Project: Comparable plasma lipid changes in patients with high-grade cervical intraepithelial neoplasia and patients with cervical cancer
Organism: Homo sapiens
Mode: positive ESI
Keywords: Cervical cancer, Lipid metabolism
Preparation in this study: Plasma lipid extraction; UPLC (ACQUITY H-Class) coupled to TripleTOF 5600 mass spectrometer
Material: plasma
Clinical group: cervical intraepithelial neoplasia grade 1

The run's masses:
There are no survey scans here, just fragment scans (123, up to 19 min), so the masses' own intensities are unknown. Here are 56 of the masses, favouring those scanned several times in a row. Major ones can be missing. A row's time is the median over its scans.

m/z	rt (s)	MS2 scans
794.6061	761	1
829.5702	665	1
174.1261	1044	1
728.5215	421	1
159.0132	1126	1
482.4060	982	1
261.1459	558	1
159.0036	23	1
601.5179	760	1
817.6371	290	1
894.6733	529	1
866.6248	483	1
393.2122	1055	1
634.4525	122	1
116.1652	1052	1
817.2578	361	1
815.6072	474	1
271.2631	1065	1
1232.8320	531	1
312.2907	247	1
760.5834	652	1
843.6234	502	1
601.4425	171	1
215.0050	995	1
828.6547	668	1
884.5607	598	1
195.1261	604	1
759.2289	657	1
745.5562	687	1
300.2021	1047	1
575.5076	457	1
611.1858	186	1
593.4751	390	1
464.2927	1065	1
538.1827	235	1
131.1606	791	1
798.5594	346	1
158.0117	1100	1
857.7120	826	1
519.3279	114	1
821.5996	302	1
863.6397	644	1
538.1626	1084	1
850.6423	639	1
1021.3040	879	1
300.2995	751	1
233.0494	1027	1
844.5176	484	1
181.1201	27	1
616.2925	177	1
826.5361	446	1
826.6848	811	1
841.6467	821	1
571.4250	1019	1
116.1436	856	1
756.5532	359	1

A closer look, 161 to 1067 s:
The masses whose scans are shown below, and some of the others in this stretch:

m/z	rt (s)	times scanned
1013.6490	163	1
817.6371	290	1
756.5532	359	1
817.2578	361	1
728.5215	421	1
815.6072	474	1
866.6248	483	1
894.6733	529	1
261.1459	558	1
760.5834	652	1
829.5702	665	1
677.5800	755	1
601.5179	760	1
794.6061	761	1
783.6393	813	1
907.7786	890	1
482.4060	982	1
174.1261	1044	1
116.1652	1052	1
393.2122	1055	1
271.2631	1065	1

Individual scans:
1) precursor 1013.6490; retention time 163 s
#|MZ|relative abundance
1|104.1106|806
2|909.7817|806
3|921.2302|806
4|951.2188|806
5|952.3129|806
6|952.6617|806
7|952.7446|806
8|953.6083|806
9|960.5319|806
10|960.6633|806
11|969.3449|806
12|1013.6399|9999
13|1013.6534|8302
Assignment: Best ion formula, uncertain: C48H100N2NaO14P2+. Another ion of the same compound would help confirm this.

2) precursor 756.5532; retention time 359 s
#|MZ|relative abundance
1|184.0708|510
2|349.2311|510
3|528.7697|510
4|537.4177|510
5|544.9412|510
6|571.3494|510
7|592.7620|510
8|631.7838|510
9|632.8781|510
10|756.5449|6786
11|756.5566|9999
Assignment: Best ion formula, uncertain: C42H79NO8P+.

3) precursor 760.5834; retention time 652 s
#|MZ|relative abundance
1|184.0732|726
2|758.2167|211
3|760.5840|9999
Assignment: A weak lead: PC 34:1, C42H82NO8P, [M+H]+.
Peak formulas, by exact mass: 184.0732 C5H15NO4P+; 760.5840 precursor

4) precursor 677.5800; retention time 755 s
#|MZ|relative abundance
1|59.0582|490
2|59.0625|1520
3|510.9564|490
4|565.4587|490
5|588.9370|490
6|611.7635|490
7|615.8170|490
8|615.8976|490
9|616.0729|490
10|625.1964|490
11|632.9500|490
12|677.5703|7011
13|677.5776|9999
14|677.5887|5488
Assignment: Best ion formula, uncertain: C41H77N2O5+. Another ion of the same compound would help confirm this.

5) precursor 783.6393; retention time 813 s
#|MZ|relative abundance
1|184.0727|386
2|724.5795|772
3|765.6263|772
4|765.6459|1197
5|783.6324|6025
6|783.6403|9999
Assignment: Best ion formula, uncertain: C45H88N2O6P+.
Peak formulas, by exact mass: 184.0727 C5H15NO4P+; 765.6263 C45H86N2O5P+ (loss of H2O); 783.6324 precursor; 783.6403 precursor

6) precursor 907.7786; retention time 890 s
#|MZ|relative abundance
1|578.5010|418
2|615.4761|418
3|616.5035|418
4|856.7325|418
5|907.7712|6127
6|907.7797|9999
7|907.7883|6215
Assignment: Best ion formula, uncertain: C59H103O6+.

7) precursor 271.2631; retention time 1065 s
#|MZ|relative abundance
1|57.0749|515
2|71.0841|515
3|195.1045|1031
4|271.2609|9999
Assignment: Best ion formula, uncertain: C17H35O2+.

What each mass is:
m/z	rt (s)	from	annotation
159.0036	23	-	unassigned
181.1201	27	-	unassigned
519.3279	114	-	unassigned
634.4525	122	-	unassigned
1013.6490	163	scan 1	tentatively C48H100N2NaO14P2+
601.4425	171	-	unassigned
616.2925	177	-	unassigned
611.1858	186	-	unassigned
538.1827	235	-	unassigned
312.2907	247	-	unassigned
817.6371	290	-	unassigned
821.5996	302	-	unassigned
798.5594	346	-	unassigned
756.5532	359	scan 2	tentatively C42H79NO8P+
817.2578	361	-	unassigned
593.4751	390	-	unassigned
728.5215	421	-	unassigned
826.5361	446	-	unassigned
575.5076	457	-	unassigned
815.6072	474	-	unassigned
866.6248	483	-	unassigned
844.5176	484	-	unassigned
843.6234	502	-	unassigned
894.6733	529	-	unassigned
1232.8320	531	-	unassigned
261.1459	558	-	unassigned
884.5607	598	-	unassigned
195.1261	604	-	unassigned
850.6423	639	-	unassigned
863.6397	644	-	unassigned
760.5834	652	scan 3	tentatively PC 34:1, C42H82NO8P [M+H]+
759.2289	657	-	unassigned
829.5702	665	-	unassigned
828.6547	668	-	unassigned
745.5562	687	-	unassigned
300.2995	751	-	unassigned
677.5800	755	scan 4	tentatively C41H77N2O5+
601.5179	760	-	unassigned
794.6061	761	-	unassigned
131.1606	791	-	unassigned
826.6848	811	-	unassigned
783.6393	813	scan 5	tentatively C45H88N2O6P+
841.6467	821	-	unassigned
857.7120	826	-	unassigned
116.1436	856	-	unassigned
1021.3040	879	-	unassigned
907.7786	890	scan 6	tentatively C59H103O6+
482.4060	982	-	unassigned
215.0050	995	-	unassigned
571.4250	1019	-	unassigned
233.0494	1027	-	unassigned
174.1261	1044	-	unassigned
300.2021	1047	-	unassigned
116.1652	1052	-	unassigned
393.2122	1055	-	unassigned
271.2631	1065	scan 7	tentatively C17H35O2+
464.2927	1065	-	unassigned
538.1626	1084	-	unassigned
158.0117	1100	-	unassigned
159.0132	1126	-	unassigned